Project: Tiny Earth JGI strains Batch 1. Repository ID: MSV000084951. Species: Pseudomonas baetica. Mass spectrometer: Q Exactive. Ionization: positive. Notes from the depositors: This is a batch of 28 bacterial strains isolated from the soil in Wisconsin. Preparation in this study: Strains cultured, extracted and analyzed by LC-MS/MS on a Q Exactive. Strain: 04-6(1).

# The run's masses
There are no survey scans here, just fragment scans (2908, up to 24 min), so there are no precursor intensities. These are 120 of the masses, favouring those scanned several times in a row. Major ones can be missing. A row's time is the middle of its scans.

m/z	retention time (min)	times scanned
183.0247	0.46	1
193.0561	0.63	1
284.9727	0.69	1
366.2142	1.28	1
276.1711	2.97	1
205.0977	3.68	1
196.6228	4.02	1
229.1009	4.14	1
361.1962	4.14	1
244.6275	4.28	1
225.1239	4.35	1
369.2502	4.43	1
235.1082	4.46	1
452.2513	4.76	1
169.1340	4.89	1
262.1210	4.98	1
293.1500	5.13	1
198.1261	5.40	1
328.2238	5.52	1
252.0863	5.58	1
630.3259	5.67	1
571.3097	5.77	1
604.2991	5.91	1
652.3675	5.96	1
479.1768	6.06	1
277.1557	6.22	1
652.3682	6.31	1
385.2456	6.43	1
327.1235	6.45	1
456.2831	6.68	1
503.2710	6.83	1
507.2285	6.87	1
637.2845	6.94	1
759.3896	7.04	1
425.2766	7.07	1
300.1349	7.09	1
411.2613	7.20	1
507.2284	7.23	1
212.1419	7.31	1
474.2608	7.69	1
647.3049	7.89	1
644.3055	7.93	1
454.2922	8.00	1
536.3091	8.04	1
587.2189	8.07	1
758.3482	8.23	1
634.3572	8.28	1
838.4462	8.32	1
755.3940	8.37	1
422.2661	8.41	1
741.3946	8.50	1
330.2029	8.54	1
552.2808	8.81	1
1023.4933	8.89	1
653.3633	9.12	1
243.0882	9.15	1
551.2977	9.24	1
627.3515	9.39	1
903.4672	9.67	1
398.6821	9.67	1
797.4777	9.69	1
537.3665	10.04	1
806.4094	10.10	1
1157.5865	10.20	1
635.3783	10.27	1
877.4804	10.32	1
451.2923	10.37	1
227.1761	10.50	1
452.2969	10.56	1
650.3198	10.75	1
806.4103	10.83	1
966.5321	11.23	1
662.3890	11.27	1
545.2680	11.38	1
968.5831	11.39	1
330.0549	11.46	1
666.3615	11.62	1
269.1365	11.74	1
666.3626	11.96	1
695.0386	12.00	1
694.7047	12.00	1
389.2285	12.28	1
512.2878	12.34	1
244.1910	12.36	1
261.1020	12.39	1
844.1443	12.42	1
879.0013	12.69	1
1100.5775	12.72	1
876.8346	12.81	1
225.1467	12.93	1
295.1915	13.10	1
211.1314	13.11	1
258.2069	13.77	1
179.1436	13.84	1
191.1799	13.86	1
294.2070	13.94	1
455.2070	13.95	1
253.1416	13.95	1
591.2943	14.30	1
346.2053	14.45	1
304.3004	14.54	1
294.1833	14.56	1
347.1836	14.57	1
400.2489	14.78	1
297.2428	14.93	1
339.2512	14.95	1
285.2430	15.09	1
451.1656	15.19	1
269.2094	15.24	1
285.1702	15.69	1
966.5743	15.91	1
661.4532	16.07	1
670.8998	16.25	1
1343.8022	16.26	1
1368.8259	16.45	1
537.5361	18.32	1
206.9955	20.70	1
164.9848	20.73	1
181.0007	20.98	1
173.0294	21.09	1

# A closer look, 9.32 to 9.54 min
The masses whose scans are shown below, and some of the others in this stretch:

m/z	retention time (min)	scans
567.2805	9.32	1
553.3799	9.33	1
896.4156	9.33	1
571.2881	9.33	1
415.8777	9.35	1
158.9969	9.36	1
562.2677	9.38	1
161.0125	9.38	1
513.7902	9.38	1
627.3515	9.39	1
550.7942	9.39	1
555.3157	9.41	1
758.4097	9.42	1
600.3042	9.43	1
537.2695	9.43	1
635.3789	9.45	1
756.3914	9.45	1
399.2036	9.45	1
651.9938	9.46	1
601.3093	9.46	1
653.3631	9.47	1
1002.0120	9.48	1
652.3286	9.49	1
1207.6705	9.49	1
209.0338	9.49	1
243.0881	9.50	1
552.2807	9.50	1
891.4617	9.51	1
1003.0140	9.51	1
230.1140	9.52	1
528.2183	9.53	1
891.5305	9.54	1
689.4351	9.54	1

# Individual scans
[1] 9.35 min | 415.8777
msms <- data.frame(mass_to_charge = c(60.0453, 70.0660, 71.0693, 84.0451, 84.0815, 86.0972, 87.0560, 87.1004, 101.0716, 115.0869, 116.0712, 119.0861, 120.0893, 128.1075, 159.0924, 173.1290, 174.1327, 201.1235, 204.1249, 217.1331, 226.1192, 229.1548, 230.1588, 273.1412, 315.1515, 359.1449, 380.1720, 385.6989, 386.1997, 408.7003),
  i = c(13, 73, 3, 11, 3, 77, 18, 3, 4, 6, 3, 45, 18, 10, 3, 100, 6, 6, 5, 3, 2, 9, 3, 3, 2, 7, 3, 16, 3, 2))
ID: Small ions: 173.1290 C8H17N2O2+, 128.1075 C7H14NO+, 119.0861 C9H11+, 115.0869 C5H11N2O+, 87.0560 C3H7N2O+, 86.0972 C5H12N+, 84.0451 C4H6NO+. Possible markers: 86.0972 (leucine or isoleucine immonium). No confident formula. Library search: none.

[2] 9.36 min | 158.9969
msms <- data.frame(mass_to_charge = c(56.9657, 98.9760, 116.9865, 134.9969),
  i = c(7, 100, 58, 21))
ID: Likely inorganic or metal-containing ion. Confidence 0.80.

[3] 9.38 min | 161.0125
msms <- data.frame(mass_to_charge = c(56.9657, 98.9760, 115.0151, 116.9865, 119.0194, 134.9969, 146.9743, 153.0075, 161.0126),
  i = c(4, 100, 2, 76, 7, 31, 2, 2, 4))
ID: Reads as magnesium adduct ion (MgC4H9O3S+). Confidence 0.77.

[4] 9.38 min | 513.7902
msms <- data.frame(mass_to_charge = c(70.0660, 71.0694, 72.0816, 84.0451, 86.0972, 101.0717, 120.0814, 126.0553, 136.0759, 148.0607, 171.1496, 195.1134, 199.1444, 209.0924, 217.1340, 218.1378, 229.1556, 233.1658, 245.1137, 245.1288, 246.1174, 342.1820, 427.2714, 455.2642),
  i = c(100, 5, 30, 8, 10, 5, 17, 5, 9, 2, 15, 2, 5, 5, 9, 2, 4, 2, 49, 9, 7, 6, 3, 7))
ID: Small ions: 171.1496 C9H19N2O+, 136.0759 C8H10NO+, 126.0553 C6H8NO2+, 120.0814 C8H10N+, 86.0972 C5H12N+, 84.0451 C4H6NO+. Possible markers: 120.0814 (phenylalanine immonium). No confident formula. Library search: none.

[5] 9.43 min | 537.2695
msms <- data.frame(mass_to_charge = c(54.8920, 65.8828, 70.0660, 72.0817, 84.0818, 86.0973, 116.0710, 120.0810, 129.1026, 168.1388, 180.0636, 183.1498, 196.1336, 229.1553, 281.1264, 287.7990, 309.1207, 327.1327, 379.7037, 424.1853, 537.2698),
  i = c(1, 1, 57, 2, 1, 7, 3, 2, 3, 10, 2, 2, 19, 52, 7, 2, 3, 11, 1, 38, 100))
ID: Ion C27H38N4NaO6+, likely [M+Na]+ of C27H38N4O6; structure open. This ion alone may not settle the call. Confidence 0.85.
Fragment ions: 70.0660 C4H8N+; 86.0973 C5H12N+; 116.0710 C5H10NO2+; 120.0810 C8H10N+; 129.1026 C6H13N2O+; 168.1388 C10H18NO+; 183.1498 C10H19N2O+; 196.1336 C11H18NO2+; 229.1553 C11H21N2O3+; 309.1207 C13H17N4O5+; 327.1327 C16H20N2NaO4+; 424.1853 C21H27N3NaO5+ loss of C6H11NO; 537.2698 C27H38N4NaO6+ (precursor)

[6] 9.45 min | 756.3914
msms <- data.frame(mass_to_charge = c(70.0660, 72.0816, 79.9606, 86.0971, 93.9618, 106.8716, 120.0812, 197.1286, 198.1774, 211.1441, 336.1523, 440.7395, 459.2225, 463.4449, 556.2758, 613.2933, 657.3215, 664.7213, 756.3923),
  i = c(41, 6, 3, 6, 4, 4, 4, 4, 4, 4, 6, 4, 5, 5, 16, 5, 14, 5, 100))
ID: Small ions: 120.0812 C8H10N+, 86.0971 C5H12N+. Possible markers: 86.0971 (leucine or isoleucine immonium). No confident formula. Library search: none.

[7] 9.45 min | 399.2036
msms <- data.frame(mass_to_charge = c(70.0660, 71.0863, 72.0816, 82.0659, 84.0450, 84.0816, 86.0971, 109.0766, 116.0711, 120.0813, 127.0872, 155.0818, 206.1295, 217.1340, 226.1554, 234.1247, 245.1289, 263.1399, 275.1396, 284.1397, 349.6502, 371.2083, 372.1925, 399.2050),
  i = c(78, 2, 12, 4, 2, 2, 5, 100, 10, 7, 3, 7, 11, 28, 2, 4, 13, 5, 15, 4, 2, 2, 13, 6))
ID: Ion C21H27N4O4+, likely [M+H]+ of C21H26N4O4; structure open. This scan alone may not settle the call. Confidence 0.72.
Fragment ions: 70.0660 C4H8N+; 72.0816 C4H10N+; 86.0971 C5H12N+; 109.0766 C6H9N2+; 116.0711 C5H10NO2+; 120.0813 C8H10N+; 155.0818 C7H11N2O2+; 206.1295 C11H16N3O+ loss of C10H11NO3; 217.1340 C13H17N2O+ loss of C8H10N2O3; 234.1247 C12H16N3O2+ loss of C9H11NO2; 245.1289 C14H17N2O2+ loss of C7H10N2O2; 263.1399 C14H19N2O3+ loss of C7H8N2O; 275.1396 C15H19N2O3+ loss of C6H8N2O; 284.1397 C16H18N3O2+ loss of C5H9NO2; 372.1925 C20H26N3O4+ loss of HCN; 399.2050 C21H27N4O4+ (precursor)

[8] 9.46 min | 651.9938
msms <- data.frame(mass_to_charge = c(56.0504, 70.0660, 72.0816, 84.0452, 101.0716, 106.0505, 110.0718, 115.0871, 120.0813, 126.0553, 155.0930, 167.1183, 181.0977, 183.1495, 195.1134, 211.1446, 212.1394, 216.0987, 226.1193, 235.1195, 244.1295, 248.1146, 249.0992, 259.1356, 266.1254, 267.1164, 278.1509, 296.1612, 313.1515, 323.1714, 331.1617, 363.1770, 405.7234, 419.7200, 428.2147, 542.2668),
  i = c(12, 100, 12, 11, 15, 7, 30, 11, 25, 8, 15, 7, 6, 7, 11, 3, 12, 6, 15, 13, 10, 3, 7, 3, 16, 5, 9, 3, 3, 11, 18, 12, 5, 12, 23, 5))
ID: Small ions: 167.1183 C9H15N2O+, 155.0930 C6H11N4O+, 126.0553 C6H8NO2+, 120.0813 C8H10N+, 115.0871 C5H11N2O+, 110.0718 C5H8N3+, 106.0505 C3H8NO3+, 101.0716 C4H9N2O+, 84.0452 C4H6NO+. Possible markers: 120.0813 (phenylalanine immonium), 110.0718 (histidine immonium). No confident formula. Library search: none.

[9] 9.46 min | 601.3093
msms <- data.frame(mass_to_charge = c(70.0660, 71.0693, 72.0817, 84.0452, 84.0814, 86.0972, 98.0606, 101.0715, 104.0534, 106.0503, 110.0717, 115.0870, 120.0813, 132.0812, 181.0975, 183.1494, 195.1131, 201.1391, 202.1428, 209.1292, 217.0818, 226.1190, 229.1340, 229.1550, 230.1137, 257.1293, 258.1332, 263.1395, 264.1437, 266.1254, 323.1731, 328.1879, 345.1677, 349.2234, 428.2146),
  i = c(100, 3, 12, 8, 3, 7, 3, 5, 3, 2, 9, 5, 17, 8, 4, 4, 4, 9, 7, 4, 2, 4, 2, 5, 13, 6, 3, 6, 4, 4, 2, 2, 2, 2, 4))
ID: Ion formula probably C30H42N5O8+. What was isolated is the M+1 isotope of that ion. Confidence 0.65.

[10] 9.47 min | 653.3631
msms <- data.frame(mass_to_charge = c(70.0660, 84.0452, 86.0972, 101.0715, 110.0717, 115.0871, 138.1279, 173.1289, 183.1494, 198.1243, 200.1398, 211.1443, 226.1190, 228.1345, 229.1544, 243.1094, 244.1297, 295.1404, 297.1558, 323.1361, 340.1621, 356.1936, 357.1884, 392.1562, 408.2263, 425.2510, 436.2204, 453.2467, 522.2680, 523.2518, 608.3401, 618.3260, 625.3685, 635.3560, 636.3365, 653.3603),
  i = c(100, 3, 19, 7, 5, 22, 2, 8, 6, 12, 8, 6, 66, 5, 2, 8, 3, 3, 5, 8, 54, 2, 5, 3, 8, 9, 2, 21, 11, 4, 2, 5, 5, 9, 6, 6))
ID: Ion C29H49N8O9+, likely [M+H]+ of C29H48N8O9; structure open. Confidence 0.87.
Fragment ions: 70.0660 C4H8N+; 86.0972 C5H12N+; 101.0715 C4H9N2O+; 110.0717 C5H8N3+; 115.0871 C5H11N2O+; 173.1289 C8H17N2O2+; 183.1494 C10H19N2O+; 198.1243 C9H16N3O2+; 200.1398 C9H18N3O2+; 211.1443 C11H19N2O2+; 226.1190 C10H16N3O3+; 228.1345 C10H18N3O3+; 243.1094 C9H15N4O4+; 323.1361 C14H19N4O5+; 408.2263 C19H30N5O5+; 453.2467 C20H33N6O6+; 522.2680 C23H36N7O7+ loss of C6H13NO2; 523.2518 C23H35N6O8+ loss of C6H14N2O; 618.3260 C29H44N7O8+ loss of H2O + NH3; 625.3685 C28H49N8O8+ loss of CO; 636.3365 C29H46N7O9+ loss of NH3; 653.3603 C29H49N8O9+ (precursor)

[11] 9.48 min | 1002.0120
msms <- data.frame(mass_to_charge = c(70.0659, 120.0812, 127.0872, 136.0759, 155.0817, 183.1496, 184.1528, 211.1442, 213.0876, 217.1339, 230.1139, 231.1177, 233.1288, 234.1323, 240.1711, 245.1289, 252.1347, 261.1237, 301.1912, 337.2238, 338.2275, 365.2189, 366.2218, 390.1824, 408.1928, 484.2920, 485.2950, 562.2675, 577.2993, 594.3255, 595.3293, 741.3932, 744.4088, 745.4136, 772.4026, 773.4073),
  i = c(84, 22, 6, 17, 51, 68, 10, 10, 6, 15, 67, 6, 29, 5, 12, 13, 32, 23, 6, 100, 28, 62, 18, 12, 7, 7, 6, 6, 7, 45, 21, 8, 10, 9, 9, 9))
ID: Small ions: 155.0817 C7H11N2O2+, 136.0759 C8H10NO+, 127.0872 C6H11N2O+, 120.0812 C8H10N+. Possible markers: 136.0759 (tyrosine immonium), 120.0812 (phenylalanine immonium). No confident formula. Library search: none.

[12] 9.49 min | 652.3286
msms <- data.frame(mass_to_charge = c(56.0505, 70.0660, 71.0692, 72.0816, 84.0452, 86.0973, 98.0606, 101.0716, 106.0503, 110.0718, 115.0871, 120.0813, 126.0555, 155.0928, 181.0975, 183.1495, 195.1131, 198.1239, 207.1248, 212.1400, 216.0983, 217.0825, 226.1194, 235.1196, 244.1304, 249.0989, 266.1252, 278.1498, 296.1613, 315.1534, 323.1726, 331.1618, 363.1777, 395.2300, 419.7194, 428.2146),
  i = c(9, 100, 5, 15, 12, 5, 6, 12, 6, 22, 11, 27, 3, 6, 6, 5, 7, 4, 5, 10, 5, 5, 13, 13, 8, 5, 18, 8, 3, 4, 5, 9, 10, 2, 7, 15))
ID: Small ions: 155.0928 C6H11N4O+, 120.0813 C8H10N+, 115.0871 C5H11N2O+, 110.0718 C5H8N3+, 106.0503 C3H8NO3+, 101.0716 C4H9N2O+, 98.0606 C5H8NO+. Possible markers: 120.0813 (phenylalanine immonium), 110.0718 (histidine immonium). No confident formula. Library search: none.

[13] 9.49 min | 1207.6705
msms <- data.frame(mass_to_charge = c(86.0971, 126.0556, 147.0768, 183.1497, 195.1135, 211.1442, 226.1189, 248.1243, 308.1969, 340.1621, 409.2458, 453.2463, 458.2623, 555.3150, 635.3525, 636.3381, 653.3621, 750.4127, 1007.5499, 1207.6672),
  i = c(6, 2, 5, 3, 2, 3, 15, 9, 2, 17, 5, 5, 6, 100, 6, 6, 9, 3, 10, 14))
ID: Ion formula probably C54H91N14O17+. Some main peaks are unassigned, so the spectrum may be mixed.

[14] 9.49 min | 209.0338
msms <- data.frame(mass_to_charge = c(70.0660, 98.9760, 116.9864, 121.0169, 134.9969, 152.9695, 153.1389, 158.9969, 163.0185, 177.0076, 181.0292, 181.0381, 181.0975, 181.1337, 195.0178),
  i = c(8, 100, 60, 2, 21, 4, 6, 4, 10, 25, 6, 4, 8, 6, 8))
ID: Reads as calcium adduct ion (CaC5H13O6+). Confidence 0.86.

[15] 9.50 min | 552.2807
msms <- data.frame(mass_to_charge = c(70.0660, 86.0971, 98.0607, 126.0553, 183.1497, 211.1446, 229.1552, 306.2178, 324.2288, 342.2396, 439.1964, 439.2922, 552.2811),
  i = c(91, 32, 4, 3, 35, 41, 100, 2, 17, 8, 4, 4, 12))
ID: Ion formula probably C27H39N5NaO6+. Confidence 0.61.
Fragment ions: 70.0660 C4H8N+; 86.0971 C5H12N+; 183.1497 C10H19N2O+; 211.1446 C11H19N2O2+; 229.1552 C11H21N2O3+; 324.2288 C17H30N3O3+; 342.2396 C17H32N3O4+; 552.2811 C27H39N5NaO6+ (precursor)

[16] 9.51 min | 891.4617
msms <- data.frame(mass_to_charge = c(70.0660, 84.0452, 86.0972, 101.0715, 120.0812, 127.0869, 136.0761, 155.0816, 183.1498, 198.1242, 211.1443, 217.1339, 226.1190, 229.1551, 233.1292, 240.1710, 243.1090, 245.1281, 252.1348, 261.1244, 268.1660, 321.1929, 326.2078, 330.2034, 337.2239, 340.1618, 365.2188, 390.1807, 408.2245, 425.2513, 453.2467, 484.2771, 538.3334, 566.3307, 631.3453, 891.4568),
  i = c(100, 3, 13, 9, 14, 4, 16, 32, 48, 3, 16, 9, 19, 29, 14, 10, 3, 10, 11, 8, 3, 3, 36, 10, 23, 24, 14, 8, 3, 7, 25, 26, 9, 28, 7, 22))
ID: Ion C45H63N8O11+, likely [M+H]+ of C45H62N8O11; structure open. This scan alone may not settle the call. Confidence 0.78.
Fragment ions: 70.0660 C4H8N+; 86.0972 C5H12N+; 101.0715 C4H9N2O+; 120.0812 C8H10N+; 136.0761 C8H10NO+; 155.0816 C7H11N2O2+; 183.1498 C10H19N2O+; 211.1443 C11H19N2O2+; 217.1339 C13H17N2O+; 226.1190 C10H16N3O3+; 229.1551 C11H21N2O3+; 233.1292 C13H17N2O2+; 240.1710 C12H22N3O2+; 252.1348 C12H18N3O3+; 261.1244 C14H17N2O3+; 326.2078 C16H28N3O4+; 330.2034 C15H28N3O5+; 538.3334 C36H44NO3+; 891.4568 C45H63N8O11+ (precursor)
Chance of each structure for C45H62N8O11 [M+H]+: CCC(C)C(NC(=O)C1CCCN1C(=O)CNC(=O)C1CCCN1C(=O)C(Cc1ccccc1)NC(=O)C1CCCN1C(=O)C(N)Cc1ccc(O)cc1)C(=O)NC(C(=O)O)C(C)O (in silico), p=10%; other, p=90%

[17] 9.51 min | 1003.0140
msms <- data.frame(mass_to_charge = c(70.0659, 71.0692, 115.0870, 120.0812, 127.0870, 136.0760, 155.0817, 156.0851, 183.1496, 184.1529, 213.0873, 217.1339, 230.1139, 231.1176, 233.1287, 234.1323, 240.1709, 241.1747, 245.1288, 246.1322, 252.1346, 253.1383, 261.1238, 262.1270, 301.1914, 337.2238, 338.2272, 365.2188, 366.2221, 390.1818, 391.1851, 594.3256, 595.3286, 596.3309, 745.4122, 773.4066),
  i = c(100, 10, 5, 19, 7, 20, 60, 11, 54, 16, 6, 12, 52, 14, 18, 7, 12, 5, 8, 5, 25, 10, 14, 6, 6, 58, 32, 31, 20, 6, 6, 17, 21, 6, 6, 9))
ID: Small ions: 155.0817 C7H11N2O2+, 136.0760 C8H10NO+, 127.0870 C6H11N2O+, 120.0812 C8H10N+, 115.0870 C5H11N2O+. Possible markers: 136.0760 (tyrosine immonium), 120.0812 (phenylalanine immonium). No confident formula. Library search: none.

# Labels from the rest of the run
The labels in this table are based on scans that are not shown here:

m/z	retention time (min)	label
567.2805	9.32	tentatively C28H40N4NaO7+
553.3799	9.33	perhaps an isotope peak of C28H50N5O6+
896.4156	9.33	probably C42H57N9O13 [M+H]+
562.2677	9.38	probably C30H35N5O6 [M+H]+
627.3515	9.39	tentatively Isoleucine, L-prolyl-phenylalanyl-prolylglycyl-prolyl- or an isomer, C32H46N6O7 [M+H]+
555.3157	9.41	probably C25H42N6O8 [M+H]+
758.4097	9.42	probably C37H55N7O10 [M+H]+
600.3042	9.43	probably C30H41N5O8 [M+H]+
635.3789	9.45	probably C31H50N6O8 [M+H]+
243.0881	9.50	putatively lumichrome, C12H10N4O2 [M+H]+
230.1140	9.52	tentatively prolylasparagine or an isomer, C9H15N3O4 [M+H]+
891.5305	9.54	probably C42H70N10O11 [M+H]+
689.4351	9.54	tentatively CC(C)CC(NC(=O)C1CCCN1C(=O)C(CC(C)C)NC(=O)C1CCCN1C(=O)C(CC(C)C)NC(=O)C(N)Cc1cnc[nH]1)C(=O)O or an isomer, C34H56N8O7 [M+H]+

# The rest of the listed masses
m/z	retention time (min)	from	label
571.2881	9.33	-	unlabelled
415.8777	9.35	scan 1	unlabelled
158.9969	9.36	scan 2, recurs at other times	probably an inorganic or metal-containing ion (perhaps background, or a peak's tail)
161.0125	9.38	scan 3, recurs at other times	probably a magnesium adduct ion (perhaps background, or a peak's tail)
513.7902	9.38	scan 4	unlabelled
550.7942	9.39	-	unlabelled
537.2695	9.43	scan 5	probably C27H38N4O6 [M+Na]+
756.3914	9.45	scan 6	unlabelled
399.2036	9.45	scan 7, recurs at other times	probably C21H26N4O4 [M+H]+ (perhaps background, or a peak's tail)
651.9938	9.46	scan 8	unlabelled
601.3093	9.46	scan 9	perhaps an isotope peak of C30H42N5O8+
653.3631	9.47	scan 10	probably C29H48N8O9 [M+H]+
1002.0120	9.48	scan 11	unlabelled
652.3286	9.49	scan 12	unlabelled
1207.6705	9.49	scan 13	tentatively C54H91N14O17+ (the spectrum may be mixed)
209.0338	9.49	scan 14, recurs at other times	probably a calcium adduct ion (perhaps background, or a peak's tail)
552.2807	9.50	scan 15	tentatively C27H39N5NaO6+
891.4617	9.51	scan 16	probably C45H62N8O11 [M+H]+
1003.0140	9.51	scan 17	unlabelled
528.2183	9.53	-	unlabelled